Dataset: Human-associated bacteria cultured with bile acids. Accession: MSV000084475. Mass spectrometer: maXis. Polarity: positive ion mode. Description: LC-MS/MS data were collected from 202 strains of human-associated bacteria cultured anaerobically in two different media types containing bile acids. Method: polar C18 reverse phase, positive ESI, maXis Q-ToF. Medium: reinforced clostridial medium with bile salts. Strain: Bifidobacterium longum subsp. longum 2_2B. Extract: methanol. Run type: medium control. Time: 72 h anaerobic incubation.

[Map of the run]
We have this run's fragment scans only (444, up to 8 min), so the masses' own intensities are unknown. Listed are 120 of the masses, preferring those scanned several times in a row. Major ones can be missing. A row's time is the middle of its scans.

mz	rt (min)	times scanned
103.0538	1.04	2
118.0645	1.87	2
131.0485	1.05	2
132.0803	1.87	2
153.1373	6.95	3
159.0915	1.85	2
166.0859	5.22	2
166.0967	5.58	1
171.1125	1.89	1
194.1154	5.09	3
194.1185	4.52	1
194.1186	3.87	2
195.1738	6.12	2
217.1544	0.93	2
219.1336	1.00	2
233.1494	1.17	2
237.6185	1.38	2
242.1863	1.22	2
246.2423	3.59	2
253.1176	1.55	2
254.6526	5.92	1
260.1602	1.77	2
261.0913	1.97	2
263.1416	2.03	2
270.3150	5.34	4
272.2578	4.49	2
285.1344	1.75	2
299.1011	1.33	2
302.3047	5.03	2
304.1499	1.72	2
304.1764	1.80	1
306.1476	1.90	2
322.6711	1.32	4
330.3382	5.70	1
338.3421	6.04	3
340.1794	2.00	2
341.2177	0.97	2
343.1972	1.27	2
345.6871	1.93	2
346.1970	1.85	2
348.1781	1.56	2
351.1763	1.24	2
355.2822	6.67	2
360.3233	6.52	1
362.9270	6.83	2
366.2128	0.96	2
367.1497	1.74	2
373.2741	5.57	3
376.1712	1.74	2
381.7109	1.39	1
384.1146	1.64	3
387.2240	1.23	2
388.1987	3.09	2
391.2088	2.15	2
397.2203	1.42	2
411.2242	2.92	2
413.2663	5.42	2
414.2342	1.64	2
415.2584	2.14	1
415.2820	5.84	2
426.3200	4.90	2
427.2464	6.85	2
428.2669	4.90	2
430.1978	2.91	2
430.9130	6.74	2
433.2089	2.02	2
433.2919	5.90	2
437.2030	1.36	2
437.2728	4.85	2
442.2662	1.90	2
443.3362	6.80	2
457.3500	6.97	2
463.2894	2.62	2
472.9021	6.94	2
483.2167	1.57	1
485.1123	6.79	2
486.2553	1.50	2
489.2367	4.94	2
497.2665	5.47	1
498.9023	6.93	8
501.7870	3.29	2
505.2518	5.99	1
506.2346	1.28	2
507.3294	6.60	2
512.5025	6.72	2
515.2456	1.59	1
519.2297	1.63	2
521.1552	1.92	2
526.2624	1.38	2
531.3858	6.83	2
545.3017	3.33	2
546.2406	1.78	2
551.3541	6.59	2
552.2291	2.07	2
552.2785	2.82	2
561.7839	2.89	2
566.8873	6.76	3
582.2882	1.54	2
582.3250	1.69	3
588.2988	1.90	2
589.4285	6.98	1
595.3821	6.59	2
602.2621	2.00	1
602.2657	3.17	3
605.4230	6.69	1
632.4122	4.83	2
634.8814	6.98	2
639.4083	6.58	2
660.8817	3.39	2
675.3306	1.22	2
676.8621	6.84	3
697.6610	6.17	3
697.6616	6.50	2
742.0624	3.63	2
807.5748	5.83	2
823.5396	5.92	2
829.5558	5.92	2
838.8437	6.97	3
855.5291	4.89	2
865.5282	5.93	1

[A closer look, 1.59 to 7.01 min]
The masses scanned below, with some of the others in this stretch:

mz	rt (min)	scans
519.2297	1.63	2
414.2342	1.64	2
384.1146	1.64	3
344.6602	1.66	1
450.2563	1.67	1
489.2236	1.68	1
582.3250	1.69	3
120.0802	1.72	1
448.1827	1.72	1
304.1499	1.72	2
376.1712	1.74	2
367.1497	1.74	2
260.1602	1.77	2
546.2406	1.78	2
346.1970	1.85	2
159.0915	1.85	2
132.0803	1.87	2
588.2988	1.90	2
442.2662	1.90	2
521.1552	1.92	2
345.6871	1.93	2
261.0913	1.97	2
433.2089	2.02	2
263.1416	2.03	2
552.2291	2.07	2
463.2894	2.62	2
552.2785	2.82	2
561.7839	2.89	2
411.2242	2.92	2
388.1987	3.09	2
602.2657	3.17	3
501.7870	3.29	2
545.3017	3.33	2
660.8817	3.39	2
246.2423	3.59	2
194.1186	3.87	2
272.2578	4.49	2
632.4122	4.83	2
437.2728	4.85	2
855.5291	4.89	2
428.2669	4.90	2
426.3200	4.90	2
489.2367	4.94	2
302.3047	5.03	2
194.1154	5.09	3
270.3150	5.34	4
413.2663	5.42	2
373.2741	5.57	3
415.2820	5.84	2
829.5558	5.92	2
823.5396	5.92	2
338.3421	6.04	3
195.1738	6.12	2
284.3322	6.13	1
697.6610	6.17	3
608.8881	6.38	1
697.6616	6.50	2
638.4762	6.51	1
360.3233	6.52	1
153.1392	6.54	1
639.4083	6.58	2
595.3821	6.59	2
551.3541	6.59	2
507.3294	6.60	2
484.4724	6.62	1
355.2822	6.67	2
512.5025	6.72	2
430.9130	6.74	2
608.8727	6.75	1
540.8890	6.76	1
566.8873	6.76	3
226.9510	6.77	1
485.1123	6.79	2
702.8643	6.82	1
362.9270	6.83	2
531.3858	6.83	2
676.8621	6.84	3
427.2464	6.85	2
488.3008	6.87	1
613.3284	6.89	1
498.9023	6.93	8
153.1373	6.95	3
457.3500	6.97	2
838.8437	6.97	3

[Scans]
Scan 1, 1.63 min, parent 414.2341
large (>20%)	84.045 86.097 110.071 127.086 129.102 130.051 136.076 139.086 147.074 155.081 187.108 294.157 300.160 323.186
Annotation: Ion formula probably C18H32N5O6+. This scan alone may not settle the call. Estimated probability 0.77.
Peak formulas, by exact mass:
- m/z 84.045 C4H6NO+
- m/z 86.097 C5H12N+
- m/z 110.071 C5H8N3+
- m/z 127.086 C6H11N2O+
- m/z 129.102 C6H13N2O+
- m/z 130.051 C5H8NO3+
- m/z 136.076 C8H10NO+
- m/z 139.086 C7H11N2O+
- m/z 155.081 C7H11N2O2+
- m/z 187.108 C8H15N2O3+
- m/z 294.157 C13H20N5O3+ (loss of C5H12O3)
- m/z 300.160 C16H20N4O2+•

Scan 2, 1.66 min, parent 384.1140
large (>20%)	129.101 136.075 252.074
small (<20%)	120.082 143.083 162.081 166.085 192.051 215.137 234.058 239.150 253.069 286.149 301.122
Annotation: Likely S-N6-succinyladenosine, O=C(O)CC(Nc1ncnc2c1ncn2C1OC(CO)C(O)C1O)C(=O)O (C14H17N5O8, [M+H]+). Estimated probability 0.76.
Peak formulas, by exact mass:
- m/z 120.082 C8H10N+
- m/z 136.075 C6H8N4+•
- m/z 166.085 C7H10N4O+•
- m/z 252.074 C9H10N5O4+ (loss of C5H8O4)
Structure candidates for C14H17N5O8 [M+H]+, most likely first:
- 76% S-N6-succinyladenosine, O=C(O)CC(Nc1ncnc2c1ncn2C1OC(CO)C(O)C1O)C(=O)O
- 24% none of these

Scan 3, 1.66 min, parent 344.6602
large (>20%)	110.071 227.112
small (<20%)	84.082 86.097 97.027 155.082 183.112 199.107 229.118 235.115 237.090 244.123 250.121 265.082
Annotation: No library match. No formula scored well. Small ions: 110.071 C5H8N3+, 86.097 C5H12N+. Possible markers: 110.071 (histidine immonium).

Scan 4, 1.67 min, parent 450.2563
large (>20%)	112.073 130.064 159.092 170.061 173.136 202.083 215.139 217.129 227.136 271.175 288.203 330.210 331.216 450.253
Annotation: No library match. No formula scored well. Mass differences fit C6H10O5 to 288.203.

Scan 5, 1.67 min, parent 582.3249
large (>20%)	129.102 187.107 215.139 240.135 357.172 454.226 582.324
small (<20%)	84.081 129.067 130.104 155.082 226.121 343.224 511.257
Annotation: Ion C26H44N7O8+, likely [M+H]+ of C26H43N7O8; structure open. Estimated probability 0.79.
Peak formulas, by exact mass:
- m/z 84.081 C5H10N+
- m/z 129.102 C6H13N2O+
- m/z 155.082 C7H11N2O2+
- m/z 215.139 C10H19N2O3+
- m/z 240.135 C11H18N3O3+
- m/z 357.172 C10H25N6O8+
- m/z 582.324 C26H44N7O8+ (precursor)
Structure candidates for C26H43N7O8 [M+H]+, most likely first:
- 14% CC(C)C(NC(=O)C1CCCN1C(=O)C(CCCCN)NC(=O)C(CCC(N)=O)NC(=O)C1CCC(=O)N1)C(=O)O (in silico)
- 86% none of these

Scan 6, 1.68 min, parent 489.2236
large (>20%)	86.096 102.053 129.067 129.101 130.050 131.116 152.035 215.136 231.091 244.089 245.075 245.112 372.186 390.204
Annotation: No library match. No formula scored well. Small ions: 130.050 C5H8NO3+, 86.096 C5H12N+. Possible markers: 86.096 (leucine or isoleucine immonium).

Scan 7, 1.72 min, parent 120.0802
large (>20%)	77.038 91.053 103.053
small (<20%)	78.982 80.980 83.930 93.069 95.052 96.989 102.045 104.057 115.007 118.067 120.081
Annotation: The ion is C8H10N+. This scan alone may not settle the call. Estimated probability 0.98.
Peak formulas, by exact mass:
- m/z 77.038 C6H5+ (loss of C2H5N)
- m/z 103.053 C8H7+ (loss of NH3)
- m/z 120.081 C8H10N+ (precursor)

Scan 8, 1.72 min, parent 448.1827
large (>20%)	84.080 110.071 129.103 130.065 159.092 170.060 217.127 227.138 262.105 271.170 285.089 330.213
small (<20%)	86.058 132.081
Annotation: Ion formula probably C20H26N5O7+. Estimated probability 0.55.
Peak formulas, by exact mass:
- m/z 84.080 C5H10N+
- m/z 110.071 C5H8N3+
- m/z 129.103 C6H13N2O+
- m/z 130.065 C9H8N+
- m/z 132.081 C9H10N+
- m/z 159.092 C10H11N2+
- m/z 170.060 C11H8NO+
- m/z 227.138 C11H19N2O3+
- m/z 285.089 C18H11N3O+•
Structure candidates for C20H25N5O7 [M+H]+, most likely first:
- 10% NC(=O)CCC(NC(=O)C(CC(=O)O)NC(=O)C(N)Cc1c[nH]c2ccccc12)C(=O)O
- 7% NC(=O)CC(NC(=O)C(CCC(=O)O)NC(=O)C(N)Cc1c[nH]c2ccccc12)C(=O)O
- 4% NC(=O)CC(NC(=O)C(Cc1c[nH]c2ccccc12)NC(=O)C(N)CCC(=O)O)C(=O)O
- 4% NC(=O)CCC(N)C(=O)NC(CC(=O)O)C(=O)NC(Cc1c[nH]c2ccccc12)C(=O)O
- 75% none of these

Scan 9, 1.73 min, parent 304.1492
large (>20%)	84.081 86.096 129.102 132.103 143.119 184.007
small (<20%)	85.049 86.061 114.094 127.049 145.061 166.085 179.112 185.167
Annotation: The ion is C12H22N3O6+. This scan alone may not settle the call. Estimated probability 0.90.
Peak formulas, by exact mass:
- m/z 84.081 C5H10N+
- m/z 86.061 C4H8NO+
- m/z 86.096 C5H12N+
- m/z 129.102 C6H13N2O+ (loss of C6H9NO5)
- m/z 132.103 C6H14NO2+ (loss of C6H8N2O4)
- m/z 143.119 C7H15N2O+ (loss of C5H7NO5)
- m/z 145.061 C5H9N2O3+ (loss of C7H13NO3)
Structure candidates for C12H21N3O6 [M+H]+, most likely first:
- 10% Asp-Gly-Leu, CC(C)CC(NC(=O)CNC(=O)C(N)CC(=O)O)C(=O)O
- 8% Asp-Gly-Ile, CCC(C)C(NC(=O)CNC(=O)C(N)CC(=O)O)C(=O)O
- 4% Leu-Gly-Asp, CC(C)CC(N)C(=O)NCC(=O)NC(CC(=O)O)C(=O)O
- 4% Gly-Asp-Leu, CC(C)CC(NC(=O)C(CC(=O)O)NC(=O)CN)C(=O)O
- 3% CC(C)CC(NC(=O)C(N)CC(=O)NCC(=O)O)C(=O)O (in silico)
- 71% none of these

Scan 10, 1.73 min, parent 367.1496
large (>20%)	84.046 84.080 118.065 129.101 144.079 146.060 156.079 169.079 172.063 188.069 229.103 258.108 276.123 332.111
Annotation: The ion is C17H23N2O7+.

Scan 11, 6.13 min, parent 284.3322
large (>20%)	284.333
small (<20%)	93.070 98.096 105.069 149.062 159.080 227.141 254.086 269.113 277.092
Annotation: Ion formula probably C19H42N+. This scan alone may not settle the call.

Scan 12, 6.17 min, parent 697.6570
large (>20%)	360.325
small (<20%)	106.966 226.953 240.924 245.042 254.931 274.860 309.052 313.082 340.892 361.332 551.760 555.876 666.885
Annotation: The ion is C44H86N2NaO2+. This scan alone may not settle the call. Some main peaks are unassigned, so the spectrum may be mixed.

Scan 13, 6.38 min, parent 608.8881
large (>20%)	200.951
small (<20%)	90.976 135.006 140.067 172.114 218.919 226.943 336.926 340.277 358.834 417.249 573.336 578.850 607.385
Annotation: Likely inorganic or metal-containing ion. Estimated probability 0.65.

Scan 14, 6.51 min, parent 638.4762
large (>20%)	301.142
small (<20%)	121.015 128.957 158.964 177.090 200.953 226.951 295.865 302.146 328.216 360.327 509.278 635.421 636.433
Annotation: Ion formula probably C33H69NO8P+. This scan alone may not settle the call. Estimated probability 0.77.
Peak formulas, by exact mass:
- m/z 177.090 C11H13O2+

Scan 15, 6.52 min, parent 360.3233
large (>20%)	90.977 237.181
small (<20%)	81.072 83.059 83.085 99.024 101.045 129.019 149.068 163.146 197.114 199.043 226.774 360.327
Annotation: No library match. No formula scored well. Small ions: 129.019 C5H5O4+, 83.085 C6H11+.

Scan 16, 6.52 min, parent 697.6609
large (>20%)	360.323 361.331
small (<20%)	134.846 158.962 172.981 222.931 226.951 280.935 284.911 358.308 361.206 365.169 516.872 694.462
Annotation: The ion is C44H86N2NaO2+. This scan alone may not settle the call. Estimated probability 0.93.
Peak formulas, by exact mass:
- m/z 358.308 C22H41NNaO+
- m/z 360.323 C22H43NNaO+

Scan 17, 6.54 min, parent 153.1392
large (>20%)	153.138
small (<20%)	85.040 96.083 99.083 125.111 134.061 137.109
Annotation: The ion is C9H17N2+. This scan alone may not settle the call.

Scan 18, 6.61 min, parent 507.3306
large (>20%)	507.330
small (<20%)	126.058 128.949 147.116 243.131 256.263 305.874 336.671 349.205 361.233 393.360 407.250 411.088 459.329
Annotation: Ion formula probably C29H47O7+. This scan alone may not settle the call.

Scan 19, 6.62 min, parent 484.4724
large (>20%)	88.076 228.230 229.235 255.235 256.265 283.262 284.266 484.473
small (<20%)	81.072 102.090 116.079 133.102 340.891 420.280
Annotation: Ion formula probably C30H62NO3+. This scan alone may not settle the call. Estimated probability 0.89.
Peak formulas, by exact mass:
- m/z 88.076 C4H10NO+
- m/z 102.090 C5H12NO+
- m/z 256.265 C16H34NO+
- m/z 283.262 C18H35O2+
- m/z 484.473 C30H62NO3+ (precursor)

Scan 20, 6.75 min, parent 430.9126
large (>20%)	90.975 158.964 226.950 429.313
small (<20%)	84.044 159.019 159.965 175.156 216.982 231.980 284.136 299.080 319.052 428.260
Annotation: Likely salt cluster ion. Estimated probability 0.80.

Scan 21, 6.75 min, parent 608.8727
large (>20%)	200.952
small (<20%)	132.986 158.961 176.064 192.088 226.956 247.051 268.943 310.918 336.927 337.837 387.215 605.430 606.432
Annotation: Likely inorganic or metal-containing ion. Estimated probability 0.80.

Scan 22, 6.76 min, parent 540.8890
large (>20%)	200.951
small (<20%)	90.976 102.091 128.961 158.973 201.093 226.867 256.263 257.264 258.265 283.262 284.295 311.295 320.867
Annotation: Likely inorganic or metal-containing ion. This scan alone may not settle the call. Estimated probability 0.78.

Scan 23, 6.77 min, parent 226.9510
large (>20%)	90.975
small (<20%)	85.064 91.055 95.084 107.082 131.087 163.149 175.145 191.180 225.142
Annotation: Likely salt cluster ion. This scan alone may not settle the call. Estimated probability 0.95.

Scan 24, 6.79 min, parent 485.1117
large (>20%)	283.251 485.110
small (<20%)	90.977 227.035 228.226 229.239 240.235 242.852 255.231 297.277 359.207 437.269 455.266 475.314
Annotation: The ion is C23H21F3N2NaO3S+. This ion alone may not settle the call.

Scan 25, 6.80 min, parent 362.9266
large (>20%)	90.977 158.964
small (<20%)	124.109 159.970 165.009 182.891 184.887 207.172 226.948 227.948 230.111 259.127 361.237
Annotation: Likely salt cluster ion. Estimated probability 0.80.

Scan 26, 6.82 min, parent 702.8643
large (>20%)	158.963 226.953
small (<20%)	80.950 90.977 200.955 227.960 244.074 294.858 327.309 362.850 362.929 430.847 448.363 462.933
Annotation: Likely salt cluster ion. Estimated probability 0.64.

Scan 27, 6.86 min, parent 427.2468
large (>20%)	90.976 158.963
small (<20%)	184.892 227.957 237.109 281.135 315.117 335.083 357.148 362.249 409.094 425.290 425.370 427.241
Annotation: Ion formula probably C24H36NaO5+. This scan alone may not settle the call. Some main peaks are unassigned, so the spectrum may be mixed.

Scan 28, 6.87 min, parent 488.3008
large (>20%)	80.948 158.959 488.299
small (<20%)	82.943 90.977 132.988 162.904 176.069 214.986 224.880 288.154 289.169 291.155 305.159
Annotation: Ion formula probably C26H43NNaO6+. This scan alone may not settle the call.

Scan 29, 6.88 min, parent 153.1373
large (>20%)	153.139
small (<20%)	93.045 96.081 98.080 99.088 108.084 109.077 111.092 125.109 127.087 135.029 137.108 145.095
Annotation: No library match. No formula scored well. Small ions: 137.108 C8H13N2+, 96.081 C6H10N+.

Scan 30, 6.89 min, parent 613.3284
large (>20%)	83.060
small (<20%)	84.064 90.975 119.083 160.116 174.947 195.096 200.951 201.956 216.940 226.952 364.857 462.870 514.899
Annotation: Ion formula probably C34H37N12+. This scan alone may not settle the call. Estimated probability 0.76.
Peak formulas, by exact mass:
- m/z 83.060 C4H7N2+

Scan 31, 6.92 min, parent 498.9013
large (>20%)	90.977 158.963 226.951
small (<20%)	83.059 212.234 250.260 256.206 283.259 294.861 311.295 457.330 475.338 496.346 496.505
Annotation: Likely salt cluster ion. Estimated probability 0.80.

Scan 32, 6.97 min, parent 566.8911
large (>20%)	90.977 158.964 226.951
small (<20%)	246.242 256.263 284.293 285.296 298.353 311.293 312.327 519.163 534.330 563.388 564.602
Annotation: Likely salt cluster ion. Estimated probability 0.80.

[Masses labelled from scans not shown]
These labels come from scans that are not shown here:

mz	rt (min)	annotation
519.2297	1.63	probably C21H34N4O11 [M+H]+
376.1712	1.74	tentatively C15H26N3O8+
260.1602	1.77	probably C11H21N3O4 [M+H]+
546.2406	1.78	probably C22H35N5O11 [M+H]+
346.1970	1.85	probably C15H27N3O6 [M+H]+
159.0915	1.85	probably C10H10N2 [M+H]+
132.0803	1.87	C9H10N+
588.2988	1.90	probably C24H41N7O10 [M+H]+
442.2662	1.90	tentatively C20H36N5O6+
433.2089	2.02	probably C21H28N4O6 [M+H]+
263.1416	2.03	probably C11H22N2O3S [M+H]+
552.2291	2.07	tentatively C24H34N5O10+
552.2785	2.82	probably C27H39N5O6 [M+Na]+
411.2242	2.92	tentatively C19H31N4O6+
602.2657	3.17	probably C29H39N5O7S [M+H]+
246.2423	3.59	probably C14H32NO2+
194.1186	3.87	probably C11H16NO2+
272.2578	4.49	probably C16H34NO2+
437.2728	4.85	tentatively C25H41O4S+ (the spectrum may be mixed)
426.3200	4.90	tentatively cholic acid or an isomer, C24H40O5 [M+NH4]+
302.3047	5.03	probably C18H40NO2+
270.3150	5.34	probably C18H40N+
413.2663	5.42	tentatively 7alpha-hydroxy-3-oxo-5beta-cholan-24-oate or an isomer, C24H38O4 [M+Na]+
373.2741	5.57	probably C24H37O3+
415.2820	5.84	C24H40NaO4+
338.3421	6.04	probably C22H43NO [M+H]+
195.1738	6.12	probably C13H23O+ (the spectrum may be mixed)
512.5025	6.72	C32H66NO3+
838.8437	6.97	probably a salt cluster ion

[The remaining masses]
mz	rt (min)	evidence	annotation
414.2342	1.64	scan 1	tentatively C18H32N5O6+
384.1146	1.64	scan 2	likely S-N6-succinyladenosine, C14H17N5O8 [M+H]+
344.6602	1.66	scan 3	unknown
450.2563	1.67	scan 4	unknown
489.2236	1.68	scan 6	unknown
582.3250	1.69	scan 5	probably C26H43N7O8 [M+H]+
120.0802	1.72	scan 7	probably C8H10N+
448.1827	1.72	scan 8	tentatively C20H26N5O7+
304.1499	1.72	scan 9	probably C12H22N3O6+
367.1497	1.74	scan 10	probably C17H23N2O7+
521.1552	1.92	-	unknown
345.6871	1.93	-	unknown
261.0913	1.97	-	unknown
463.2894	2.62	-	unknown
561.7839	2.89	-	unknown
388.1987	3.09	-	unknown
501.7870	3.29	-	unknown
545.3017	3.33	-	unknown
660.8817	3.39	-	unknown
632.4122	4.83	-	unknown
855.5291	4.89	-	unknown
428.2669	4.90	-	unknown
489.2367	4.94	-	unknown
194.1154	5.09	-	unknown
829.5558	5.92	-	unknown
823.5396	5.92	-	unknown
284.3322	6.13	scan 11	tentatively C19H42N+
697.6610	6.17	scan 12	probably C44H86N2NaO2+ (the spectrum may be mixed)
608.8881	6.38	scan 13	probably an inorganic or metal-containing ion
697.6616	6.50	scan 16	probably C44H86N2NaO2+
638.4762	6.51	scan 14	tentatively C33H69NO8P+
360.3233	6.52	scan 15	unknown
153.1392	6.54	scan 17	probably C9H17N2+
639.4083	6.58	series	likely a PEG-type polymer or detergent, in a series with steps of C2H4O
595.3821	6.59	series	likely a PEG-type polymer or detergent, in a series with steps of C2H4O
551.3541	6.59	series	likely a PEG-type polymer or detergent, in a series with steps of C2H4O
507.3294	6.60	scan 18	tentatively C29H47O7+, in a PEG-type series, so probably a contaminant
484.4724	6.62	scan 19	tentatively C30H62NO3+
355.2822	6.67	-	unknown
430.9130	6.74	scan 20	probably a salt cluster ion
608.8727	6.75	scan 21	probably an inorganic or metal-containing ion
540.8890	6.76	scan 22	probably an inorganic or metal-containing ion
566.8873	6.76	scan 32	probably a salt cluster ion
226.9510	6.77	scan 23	probably a salt cluster ion
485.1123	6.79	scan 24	probably C23H21F3N2NaO3S+
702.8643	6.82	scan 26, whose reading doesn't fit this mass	unknown
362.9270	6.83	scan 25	probably a salt cluster ion
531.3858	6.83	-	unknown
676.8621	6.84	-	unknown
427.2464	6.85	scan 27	tentatively C24H36NaO5+ (the spectrum may be mixed)
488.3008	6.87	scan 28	tentatively C26H43NNaO6+
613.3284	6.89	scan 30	tentatively C34H37N12+
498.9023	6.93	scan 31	probably a salt cluster ion
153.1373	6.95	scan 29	unknown
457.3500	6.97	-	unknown